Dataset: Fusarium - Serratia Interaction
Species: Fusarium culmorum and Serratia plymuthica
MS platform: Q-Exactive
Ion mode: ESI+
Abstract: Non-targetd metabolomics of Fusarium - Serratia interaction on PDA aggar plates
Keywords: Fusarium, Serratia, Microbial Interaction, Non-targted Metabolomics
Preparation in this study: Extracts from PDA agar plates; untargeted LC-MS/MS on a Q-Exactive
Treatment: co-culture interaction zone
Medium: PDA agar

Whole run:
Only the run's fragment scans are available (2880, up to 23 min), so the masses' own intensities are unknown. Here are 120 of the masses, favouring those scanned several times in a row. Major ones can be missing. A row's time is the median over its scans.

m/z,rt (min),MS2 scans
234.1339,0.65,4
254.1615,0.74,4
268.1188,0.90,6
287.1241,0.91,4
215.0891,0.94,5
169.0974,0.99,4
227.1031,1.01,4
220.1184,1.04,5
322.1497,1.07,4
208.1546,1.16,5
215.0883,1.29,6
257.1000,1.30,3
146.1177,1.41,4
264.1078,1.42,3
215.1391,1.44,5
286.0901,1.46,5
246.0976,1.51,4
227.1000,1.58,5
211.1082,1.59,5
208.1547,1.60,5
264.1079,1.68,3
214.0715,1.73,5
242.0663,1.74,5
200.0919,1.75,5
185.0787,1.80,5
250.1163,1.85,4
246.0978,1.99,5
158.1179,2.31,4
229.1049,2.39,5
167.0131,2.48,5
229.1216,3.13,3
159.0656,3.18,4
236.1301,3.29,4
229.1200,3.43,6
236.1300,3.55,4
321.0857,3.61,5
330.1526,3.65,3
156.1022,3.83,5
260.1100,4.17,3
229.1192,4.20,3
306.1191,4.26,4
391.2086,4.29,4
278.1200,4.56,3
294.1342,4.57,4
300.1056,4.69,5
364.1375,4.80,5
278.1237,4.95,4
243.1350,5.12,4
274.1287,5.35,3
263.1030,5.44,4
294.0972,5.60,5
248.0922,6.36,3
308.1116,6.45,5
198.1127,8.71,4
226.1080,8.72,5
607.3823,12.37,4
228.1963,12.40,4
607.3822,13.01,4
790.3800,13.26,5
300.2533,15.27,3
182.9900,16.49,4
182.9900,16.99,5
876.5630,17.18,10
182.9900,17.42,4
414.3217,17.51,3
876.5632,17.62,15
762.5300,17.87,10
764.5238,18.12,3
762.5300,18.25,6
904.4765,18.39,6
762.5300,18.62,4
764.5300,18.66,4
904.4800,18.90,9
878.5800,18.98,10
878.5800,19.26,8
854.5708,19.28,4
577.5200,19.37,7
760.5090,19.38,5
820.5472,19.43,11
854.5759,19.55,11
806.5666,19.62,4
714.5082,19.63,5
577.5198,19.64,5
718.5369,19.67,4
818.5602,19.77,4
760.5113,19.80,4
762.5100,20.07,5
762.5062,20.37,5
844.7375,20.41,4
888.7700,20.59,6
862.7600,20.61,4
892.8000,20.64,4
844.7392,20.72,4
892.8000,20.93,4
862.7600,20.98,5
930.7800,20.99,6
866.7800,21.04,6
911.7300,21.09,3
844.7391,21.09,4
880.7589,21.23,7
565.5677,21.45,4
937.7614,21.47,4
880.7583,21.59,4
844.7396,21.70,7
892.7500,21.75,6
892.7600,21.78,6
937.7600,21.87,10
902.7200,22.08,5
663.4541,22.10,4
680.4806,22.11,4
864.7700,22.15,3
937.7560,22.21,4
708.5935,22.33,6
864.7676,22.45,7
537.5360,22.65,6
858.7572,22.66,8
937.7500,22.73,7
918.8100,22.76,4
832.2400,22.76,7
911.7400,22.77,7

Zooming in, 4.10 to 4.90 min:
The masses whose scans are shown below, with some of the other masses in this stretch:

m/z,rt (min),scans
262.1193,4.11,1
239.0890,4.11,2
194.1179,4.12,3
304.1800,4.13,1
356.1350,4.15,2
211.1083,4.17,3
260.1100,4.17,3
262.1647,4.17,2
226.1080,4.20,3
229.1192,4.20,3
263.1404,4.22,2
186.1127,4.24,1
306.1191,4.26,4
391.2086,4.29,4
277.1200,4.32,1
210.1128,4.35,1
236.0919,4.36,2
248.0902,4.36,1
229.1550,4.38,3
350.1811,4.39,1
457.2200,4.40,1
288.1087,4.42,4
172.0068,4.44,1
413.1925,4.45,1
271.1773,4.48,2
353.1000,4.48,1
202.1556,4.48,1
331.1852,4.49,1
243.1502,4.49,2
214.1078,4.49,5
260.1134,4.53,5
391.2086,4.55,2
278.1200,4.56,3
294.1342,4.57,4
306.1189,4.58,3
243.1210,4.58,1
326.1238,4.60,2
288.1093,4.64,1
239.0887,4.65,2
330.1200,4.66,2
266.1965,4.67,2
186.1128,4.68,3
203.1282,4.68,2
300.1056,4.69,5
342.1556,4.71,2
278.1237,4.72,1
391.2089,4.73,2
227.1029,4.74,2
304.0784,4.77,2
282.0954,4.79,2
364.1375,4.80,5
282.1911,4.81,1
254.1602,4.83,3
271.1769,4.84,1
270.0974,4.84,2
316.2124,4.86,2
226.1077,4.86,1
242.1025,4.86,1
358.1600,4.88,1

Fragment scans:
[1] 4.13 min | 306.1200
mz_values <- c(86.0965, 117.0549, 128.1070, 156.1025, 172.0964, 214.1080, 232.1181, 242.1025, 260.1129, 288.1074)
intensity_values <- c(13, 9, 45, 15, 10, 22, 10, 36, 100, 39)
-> Peaks explained: 260.1129 C11H18NO6+, 128.1070 C7H14NO+. Likely formula C12H19NO8 ([M+H]+, ion C12H20NO8+).

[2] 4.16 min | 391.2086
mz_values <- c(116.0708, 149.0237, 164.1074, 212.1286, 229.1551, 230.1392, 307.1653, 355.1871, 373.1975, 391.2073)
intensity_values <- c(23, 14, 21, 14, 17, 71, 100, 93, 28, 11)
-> Assigned product ions: 373.1975 C17H29N2O7+, 355.1871 C17H27N2O6+, 307.1653 C16H23N2O4+, 230.1392 C11H20NO4+. Likely formula C17H30N2O8 ([M+H]+, ion C17H31N2O8+). Likely class: Carboxylic acids and derivatives.
Ranked candidates for C17H30N2O8 [M+H]+: CC(C)CC(NCC(=O)C(O)C(O)C(O)CO)C(=O)N1CCCC1C(=O)O (in silico) 0.15; other 0.85

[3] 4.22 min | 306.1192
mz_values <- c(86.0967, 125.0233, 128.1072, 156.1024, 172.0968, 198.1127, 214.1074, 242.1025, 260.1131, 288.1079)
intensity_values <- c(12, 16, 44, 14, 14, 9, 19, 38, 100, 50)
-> Fragment formulas: 288.1079 C12H18NO7+, 260.1131 C11H18NO6+, 242.1025 C11H16NO5+, 128.1072 C7H14NO+. Likely formula C12H19NO8 ([M+H]+, ion C12H20NO8+). Likely class: Carboxylic acids and derivatives.

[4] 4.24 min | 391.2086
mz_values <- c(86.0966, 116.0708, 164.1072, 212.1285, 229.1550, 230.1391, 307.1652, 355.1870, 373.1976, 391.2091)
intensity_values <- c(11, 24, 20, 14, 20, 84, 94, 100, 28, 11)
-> Peaks explained: 373.1976 C17H29N2O7+, 355.1870 C17H27N2O6+, 307.1652 C16H23N2O4+, 230.1391 C11H20NO4+, 229.1550 C11H21N2O3+, 116.0708 C5H10NO2+. Likely formula C17H30N2O8 ([M+H]+, ion C17H31N2O8+). Likely class: Carboxylic acids and derivatives.
Ranked candidates for C17H30N2O8 [M+H]+: CC(C)CC(NCC(=O)C(O)C(O)C(O)CO)C(=O)N1CCCC1C(=O)O (in silico) 0.15; other 0.85

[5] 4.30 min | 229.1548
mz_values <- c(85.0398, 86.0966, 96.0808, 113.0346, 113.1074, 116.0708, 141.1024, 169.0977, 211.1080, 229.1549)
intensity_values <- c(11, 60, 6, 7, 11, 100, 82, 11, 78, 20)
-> Fragment formulas: 141.1024 C7H13N2O+, 116.0708 C5H10NO2+, 86.0966 C5H12N+. Likely formula C11H20N2O3 ([M+H]+, ion C11H21N2O3+).

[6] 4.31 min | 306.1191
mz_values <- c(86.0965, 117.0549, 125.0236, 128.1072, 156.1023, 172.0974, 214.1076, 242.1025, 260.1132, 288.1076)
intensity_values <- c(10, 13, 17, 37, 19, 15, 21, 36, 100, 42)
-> Assigned product ions: 288.1076 C12H18NO7+, 260.1132 C11H18NO6+, 128.1072 C7H14NO+. Ion formula C12H20NO8+; adduct and structure open. Likely class: Carboxylic acids and derivatives.

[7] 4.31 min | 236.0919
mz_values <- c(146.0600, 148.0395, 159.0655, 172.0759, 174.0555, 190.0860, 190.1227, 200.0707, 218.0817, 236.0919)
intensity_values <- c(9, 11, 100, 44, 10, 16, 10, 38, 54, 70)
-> Assigned ions: 218.0817 C12H12NO3+, 200.0707 C12H10NO2+, 190.0860 C11H12NO2+, 172.0759 C11H10NO+, 159.0655 C7H11O4+, 148.0395 C8H6NO2+. Likely formula C12H13NO4 ([M+H]+, ion C12H14NO4+).

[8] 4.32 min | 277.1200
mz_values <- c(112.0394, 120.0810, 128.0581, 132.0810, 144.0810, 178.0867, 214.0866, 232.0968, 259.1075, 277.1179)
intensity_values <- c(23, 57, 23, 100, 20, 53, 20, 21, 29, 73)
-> Fragment formulas: 178.0867 C10H12NO2+, 132.0810 C9H10N+, 120.0810 C8H10N+. Likely formula C14H16N2O4 ([M+H]+, ion C14H17N2O4+).

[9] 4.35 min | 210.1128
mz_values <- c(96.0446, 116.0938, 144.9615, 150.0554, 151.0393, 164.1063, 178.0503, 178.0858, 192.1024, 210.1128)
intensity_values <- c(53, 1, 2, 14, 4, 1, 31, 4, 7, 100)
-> Neutral losses: H2O to 192.1024. Assigned ions: 192.1024 C11H14NO2+, 150.0554 C8H8NO2+, 96.0446 C5H6NO+. Likely formula C11H15NO3 ([M+H]+, ion C11H16NO3+).
Ranked candidates for C11H15NO3 [M+H]+: CCC(C)C(C(=O)O)n1ccccc1=O (in silico) 0.05; 4-methyl-2-(2-oxo-1-pyridinyl)pentanoic acid, CC(C)CC(C(=O)O)n1ccccc1=O 0.05; other 0.90

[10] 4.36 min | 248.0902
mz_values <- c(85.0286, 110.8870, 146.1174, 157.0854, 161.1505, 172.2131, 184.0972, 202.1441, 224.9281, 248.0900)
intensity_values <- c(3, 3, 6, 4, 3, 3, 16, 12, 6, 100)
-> Tentative composition C11H15NNaO4+. A better scan would help confirm this.

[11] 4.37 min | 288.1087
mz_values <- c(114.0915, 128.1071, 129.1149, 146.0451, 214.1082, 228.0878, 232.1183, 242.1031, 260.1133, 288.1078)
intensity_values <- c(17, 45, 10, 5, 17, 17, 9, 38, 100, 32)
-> Neutral losses: CO to 260.1133, CH2O2 to 242.1031, C2H4O2 to 228.0878, C2H2O3 to 214.1082. Fragments: 260.1133 C11H18NO6+, 128.1071 C7H14NO+. Tentative composition C12H18NO7+.

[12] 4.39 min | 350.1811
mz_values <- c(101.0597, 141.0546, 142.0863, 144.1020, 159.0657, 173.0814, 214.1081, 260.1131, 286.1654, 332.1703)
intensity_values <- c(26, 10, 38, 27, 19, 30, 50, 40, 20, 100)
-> Assigned product ions: 332.1703 C15H26NO7+, 260.1131 C11H18NO6+, 214.1081 C10H16NO4+, 173.0814 C8H13O4+, 144.1020 C7H14NO2+, 142.0863 C7H12NO2+. Likely formula C15H27NO8 ([M+H]+, ion C15H28NO8+).

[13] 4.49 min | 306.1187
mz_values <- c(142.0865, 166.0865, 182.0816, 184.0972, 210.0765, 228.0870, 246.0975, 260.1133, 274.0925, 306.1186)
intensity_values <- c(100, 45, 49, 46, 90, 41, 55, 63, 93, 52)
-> Fragments: 274.0925 C11H16NO7+, 260.1133 C11H18NO6+, 210.0765 C10H12NO4+, 142.0865 C7H12NO2+. Ion formula C12H20NO8+; adduct and structure open.

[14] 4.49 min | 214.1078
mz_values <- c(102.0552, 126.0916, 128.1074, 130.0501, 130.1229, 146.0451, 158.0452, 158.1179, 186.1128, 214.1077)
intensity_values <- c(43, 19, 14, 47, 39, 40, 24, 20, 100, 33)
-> Fragments: 186.1128 C9H16NO3+, 146.0451 C5H8NO4+, 130.0501 C5H8NO3+, 102.0552 C4H8NO2+. Ion formula C10H16NO4+; adduct and structure open.

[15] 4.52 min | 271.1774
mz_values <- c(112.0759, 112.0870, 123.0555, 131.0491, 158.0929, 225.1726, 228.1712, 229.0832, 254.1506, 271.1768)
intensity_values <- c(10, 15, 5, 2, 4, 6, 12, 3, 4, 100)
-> Peaks explained: 228.1712 C11H22N3O2+, 112.0870 C5H10N3+, 112.0759 C6H10NO+. Tentative composition C12H23N4O3+.

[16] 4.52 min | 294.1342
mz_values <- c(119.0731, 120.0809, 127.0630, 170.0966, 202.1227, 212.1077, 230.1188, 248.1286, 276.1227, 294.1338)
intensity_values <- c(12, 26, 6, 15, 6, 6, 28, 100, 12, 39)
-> Peaks explained: 248.1286 C14H18NO3+, 230.1188 C14H16NO2+, 170.0966 C12H12N+, 120.0809 C8H10N+. Likely formula C15H19NO5 ([M+H]+, ion C15H20NO5+). Likely class: Carboxylic acids and derivatives.

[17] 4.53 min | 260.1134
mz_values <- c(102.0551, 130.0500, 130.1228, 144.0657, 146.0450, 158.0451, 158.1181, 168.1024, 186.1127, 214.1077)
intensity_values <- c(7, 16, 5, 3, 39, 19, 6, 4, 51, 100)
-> Fragments: 214.1077 C10H16NO4+, 186.1127 C9H16NO3+. Ion formula C11H18NO6+; adduct and structure open. Likely class: Carboxylic acids and derivatives.

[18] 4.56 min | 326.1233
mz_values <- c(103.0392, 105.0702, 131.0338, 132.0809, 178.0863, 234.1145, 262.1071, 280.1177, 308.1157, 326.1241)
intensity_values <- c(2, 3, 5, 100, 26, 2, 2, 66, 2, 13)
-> Assigned product ions: 280.1177 C14H18NO5+, 132.0809 C9H10N+. Likely formula C15H19NO7 ([M+H]+, ion C15H20NO7+). Likely class: Carboxylic acids and derivatives.

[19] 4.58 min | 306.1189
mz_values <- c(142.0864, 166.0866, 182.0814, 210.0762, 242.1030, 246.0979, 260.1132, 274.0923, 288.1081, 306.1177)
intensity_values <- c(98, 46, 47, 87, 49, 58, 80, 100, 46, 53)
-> Peaks explained: 274.0923 C11H16NO7+, 142.0864 C7H12NO2+. Ion formula C12H20NO8+; adduct and structure open. Likely class: Carboxylic acids and derivatives.

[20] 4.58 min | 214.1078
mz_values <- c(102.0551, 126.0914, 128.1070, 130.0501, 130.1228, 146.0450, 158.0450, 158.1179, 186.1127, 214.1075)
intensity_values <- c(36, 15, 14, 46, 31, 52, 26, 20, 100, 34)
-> Fragments: 186.1127 C9H16NO3+, 146.0450 C5H8NO4+, 130.0501 C5H8NO3+, 102.0551 C4H8NO2+. Ion formula C10H16NO4+; adduct and structure open.

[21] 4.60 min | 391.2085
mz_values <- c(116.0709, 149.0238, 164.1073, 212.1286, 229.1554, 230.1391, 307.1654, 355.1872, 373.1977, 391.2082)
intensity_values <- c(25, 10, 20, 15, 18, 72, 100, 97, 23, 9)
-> Assigned product ions: 355.1872 C17H27N2O6+, 307.1654 C16H23N2O4+, 230.1391 C11H20NO4+. Likely formula C17H30N2O8 ([M+H]+, ion C17H31N2O8+). Likely class: Carboxylic acids and derivatives.
Ranked candidates for C17H30N2O8 [M+H]+: CC(C)CC(NCC(=O)C(O)C(O)C(O)CO)C(=O)N1CCCC1C(=O)O (in silico) 0.15; other 0.85

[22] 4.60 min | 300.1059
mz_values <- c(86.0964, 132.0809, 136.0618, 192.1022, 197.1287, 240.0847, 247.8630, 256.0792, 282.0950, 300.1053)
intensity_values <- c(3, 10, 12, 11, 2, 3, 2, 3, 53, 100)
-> Tentative composition C11H19NNaO7+. Another ion of the same compound would help confirm this.

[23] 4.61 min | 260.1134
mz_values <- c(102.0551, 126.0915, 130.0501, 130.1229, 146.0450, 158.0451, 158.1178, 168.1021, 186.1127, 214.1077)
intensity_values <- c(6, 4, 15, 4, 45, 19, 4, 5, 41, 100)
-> Assigned ions: 214.1077 C10H16NO4+, 146.0450 C5H8NO4+. Ion formula C11H18NO6+; adduct and structure open. Likely class: Carboxylic acids and derivatives.

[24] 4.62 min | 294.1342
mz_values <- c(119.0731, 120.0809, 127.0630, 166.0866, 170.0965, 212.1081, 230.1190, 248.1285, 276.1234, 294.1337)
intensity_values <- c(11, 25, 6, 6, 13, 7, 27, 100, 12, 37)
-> Fragments: 248.1285 C14H18NO3+, 230.1190 C14H16NO2+, 170.0965 C12H12N+, 120.0809 C8H10N+. Likely formula C15H19NO5 ([M+H]+, ion C15H20NO5+). Likely class: Carboxylic acids and derivatives.

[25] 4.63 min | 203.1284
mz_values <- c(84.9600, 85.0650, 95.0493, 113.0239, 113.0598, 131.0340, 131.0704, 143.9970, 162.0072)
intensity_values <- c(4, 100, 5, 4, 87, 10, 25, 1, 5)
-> Assigned ions: 131.0704 C6H11O3+, 131.0340 C5H7O4+, 113.0598 C6H9O2+, 95.0493 C6H7O+, 85.0650 C5H9O+. Tentative composition C10H19O4+.

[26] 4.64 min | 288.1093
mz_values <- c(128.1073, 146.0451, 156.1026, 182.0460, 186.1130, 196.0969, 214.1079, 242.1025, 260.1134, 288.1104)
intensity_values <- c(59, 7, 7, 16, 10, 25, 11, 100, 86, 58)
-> Neutral losses: CO to 260.1134, CH2O2 to 242.1025, C2H2O3 to 214.1079. Peaks explained: 260.1134 C11H18NO6+, 242.1025 C11H16NO5+, 196.0969 C10H14NO3+, 128.1073 C7H14NO+. Tentative composition C12H18NO7+.

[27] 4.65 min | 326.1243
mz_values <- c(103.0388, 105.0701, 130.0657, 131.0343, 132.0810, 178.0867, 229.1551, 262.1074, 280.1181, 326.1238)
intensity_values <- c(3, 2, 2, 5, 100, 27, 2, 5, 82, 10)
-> Fragments: 280.1181 C14H18NO5+, 178.0867 C10H12NO2+, 132.0810 C9H10N+. Likely formula C15H19NO7 ([M+H]+, ion C15H20NO7+). Likely class: Carboxylic acids and derivatives.

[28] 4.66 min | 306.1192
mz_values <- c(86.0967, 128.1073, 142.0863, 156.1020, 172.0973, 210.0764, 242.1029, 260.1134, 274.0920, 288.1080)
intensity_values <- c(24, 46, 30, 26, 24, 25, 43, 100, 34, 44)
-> Assigned ions: 260.1134 C11H18NO6+, 128.1073 C7H14NO+. Likely formula C12H19NO8 ([M+H]+, ion C12H20NO8+).

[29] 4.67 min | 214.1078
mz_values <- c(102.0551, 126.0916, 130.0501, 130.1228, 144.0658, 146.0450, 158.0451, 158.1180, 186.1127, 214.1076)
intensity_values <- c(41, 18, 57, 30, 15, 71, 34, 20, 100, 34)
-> Fragments: 186.1127 C9H16NO3+, 158.0451 C6H8NO4+, 146.0450 C5H8NO4+, 130.1228 C7H16NO+, 130.0501 C5H8NO3+, 102.0551 C4H8NO2+. Ion formula C10H16NO4+; adduct and structure open.

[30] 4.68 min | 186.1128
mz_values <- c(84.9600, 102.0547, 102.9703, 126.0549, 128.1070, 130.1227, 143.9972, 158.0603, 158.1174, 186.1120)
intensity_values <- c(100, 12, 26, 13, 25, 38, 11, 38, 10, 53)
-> Neutral losses: CO to 158.1174. Ion formula C9H16NO3+; adduct and structure open. A better scan would help confirm this.

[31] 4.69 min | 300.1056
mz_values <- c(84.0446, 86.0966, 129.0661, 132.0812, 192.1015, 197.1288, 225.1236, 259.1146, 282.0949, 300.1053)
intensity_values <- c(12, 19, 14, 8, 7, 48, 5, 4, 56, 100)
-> Neutral losses: H2O to 282.0949. Assigned product ions: 282.0949 C11H17NNaO6+, 132.0812 C9H10N+, 86.0966 C5H12N+, 84.0446 C4H6NO+. Tentative composition C11H19NNaO7+.

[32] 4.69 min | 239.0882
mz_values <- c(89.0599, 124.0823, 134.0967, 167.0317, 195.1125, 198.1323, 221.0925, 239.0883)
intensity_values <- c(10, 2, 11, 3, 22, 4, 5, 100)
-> Fragments with one fitting formula: 89.0599 C4H9O2+. Often a marker: 89.0599 (polyethylene glycol unit); isomers are possible.

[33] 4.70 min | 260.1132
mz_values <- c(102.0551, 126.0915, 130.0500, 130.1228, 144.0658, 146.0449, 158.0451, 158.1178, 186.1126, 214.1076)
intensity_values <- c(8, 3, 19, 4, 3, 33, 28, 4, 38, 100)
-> Fragments: 214.1076 C10H16NO4+, 186.1126 C9H16NO3+, 158.0451 C6H8NO4+, 146.0449 C5H8NO4+, 130.0500 C5H8NO3+, 102.0551 C4H8NO2+. Ion formula C11H18NO6+; adduct and structure open. Likely class: Carboxylic acids and derivatives.

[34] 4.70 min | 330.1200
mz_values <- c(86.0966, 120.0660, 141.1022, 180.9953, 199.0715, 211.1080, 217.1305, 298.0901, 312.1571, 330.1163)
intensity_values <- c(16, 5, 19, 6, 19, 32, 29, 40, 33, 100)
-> Fragments with one fitting formula: 120.0660 C4H10NO3+, 86.0966 C5H12N+. Often a marker: 86.0966 (leucine or isoleucine immonium); isomers are possible.

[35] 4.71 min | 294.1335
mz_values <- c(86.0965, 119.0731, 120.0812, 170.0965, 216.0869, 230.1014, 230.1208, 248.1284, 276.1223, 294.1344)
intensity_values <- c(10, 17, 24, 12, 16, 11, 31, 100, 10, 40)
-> Peaks explained: 276.1223 C15H18NO4+, 248.1284 C14H18NO3+, 230.1014 C10H16NO5+, 216.0869 C9H14NO5+, 170.0965 C12H12N+, 120.0812 C8H10N+. Likely formula C15H19NO5 ([M+H]+, ion C15H20NO5+). Likely class: Carboxylic acids and derivatives.

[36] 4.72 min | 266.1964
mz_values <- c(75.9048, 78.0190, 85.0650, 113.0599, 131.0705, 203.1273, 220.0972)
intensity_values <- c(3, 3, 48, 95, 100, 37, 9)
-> Assigned product ions: 131.0705 C6H11O3+, 113.0599 C6H9O2+, 85.0650 C5H9O+. Likely formula C12H24O5 ([M+NH4]+, ion C12H28NO5+).

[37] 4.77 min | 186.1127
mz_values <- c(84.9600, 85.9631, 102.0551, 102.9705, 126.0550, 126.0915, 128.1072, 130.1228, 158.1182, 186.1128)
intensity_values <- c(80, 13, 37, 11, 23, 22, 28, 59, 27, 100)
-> Neutral losses: CO to 158.1182, C2H4O2 to 126.0915. Assigned product ions: 130.1228 C7H16NO+, 128.1072 C7H14NO+, 102.0551 C4H8NO2+. Likely formula C9H15NO3 ([M+H]+, ion C9H16NO3+).

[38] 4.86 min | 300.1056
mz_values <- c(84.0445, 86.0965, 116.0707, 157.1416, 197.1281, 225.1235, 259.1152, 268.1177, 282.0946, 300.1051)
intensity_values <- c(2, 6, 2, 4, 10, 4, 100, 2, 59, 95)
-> Neutral losses: H2O to 282.0946. Fragments with one fitting formula: 86.0965 C5H12N+.

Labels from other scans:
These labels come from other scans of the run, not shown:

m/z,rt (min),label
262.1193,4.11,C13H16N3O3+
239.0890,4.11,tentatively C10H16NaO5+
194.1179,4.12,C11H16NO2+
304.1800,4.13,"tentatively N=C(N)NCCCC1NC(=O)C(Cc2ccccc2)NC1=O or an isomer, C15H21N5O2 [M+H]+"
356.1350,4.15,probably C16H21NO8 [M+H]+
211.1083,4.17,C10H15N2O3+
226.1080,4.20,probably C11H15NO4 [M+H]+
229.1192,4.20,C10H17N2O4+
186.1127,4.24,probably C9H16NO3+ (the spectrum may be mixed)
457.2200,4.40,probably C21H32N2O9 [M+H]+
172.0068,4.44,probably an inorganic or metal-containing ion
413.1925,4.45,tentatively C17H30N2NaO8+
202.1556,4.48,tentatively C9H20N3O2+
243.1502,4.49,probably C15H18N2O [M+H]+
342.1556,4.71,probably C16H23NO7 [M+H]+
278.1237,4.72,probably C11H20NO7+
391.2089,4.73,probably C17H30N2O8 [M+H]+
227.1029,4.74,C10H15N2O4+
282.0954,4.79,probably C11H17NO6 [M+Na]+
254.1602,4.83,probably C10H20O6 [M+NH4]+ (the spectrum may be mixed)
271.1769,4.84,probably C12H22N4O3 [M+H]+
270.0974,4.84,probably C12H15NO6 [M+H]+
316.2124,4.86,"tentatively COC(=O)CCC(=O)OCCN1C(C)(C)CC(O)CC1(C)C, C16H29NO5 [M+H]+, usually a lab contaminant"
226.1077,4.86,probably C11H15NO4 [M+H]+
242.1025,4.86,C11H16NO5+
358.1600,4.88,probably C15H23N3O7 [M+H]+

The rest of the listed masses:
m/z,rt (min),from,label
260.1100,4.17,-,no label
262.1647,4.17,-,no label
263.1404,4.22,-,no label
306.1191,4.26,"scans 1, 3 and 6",probably C12H19NO8 [M+H]+
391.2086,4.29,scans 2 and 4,probably C17H30N2O8 [M+H]+
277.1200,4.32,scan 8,probably C14H16N2O4 [M+H]+
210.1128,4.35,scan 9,probably C11H15NO3 [M+H]+
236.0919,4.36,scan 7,probably C12H13NO4 [M+H]+
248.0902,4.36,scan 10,tentatively C11H15NNaO4+
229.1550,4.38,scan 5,probably C11H20N2O3 [M+H]+
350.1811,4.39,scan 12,probably C15H27NO8 [M+H]+
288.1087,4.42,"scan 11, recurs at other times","tentatively C12H18NO7+ (perhaps background, or a peak's tail)"
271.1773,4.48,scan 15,tentatively C12H23N4O3+
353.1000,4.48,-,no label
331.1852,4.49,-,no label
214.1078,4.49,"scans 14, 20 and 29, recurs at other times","C10H16NO4+ (perhaps background, or a peak's tail)"
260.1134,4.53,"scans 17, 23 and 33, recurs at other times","C11H18NO6+ (perhaps background, or a peak's tail)"
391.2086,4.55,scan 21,probably C17H30N2O8 [M+H]+
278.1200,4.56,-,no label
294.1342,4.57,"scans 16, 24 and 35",probably C15H19NO5 [M+H]+
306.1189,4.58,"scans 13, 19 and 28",probably C12H19NO8 [M+H]+
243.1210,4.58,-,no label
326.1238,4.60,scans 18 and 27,probably C15H19NO7 [M+H]+
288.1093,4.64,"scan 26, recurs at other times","tentatively C12H18NO7+ (perhaps background, or a peak's tail)"
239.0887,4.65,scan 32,no label
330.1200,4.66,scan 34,no label
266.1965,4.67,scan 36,probably C12H24O5 [M+NH4]+
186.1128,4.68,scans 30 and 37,probably C9H15NO3 [M+H]+
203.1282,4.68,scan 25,tentatively C10H19O4+
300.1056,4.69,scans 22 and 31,tentatively C11H19NNaO7+
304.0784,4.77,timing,probably [M+2Na-H]+ of the molecule that gives 282.0954 (C11H17NO6)
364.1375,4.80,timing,probably [M+Na]+ of the molecule that gives 342.1556 (C16H23NO7)
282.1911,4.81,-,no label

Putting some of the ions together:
- At 4.71 min, 2 masses probably come from one molecule, C16H23NO7: 342.1556 [M+H]+ and 364.1375 [M+Na]+.
- At 4.79 min, 2 masses probably come from one molecule, C11H17NO6: 282.0954 [M+Na]+ and 304.0784 [M+2Na-H]+.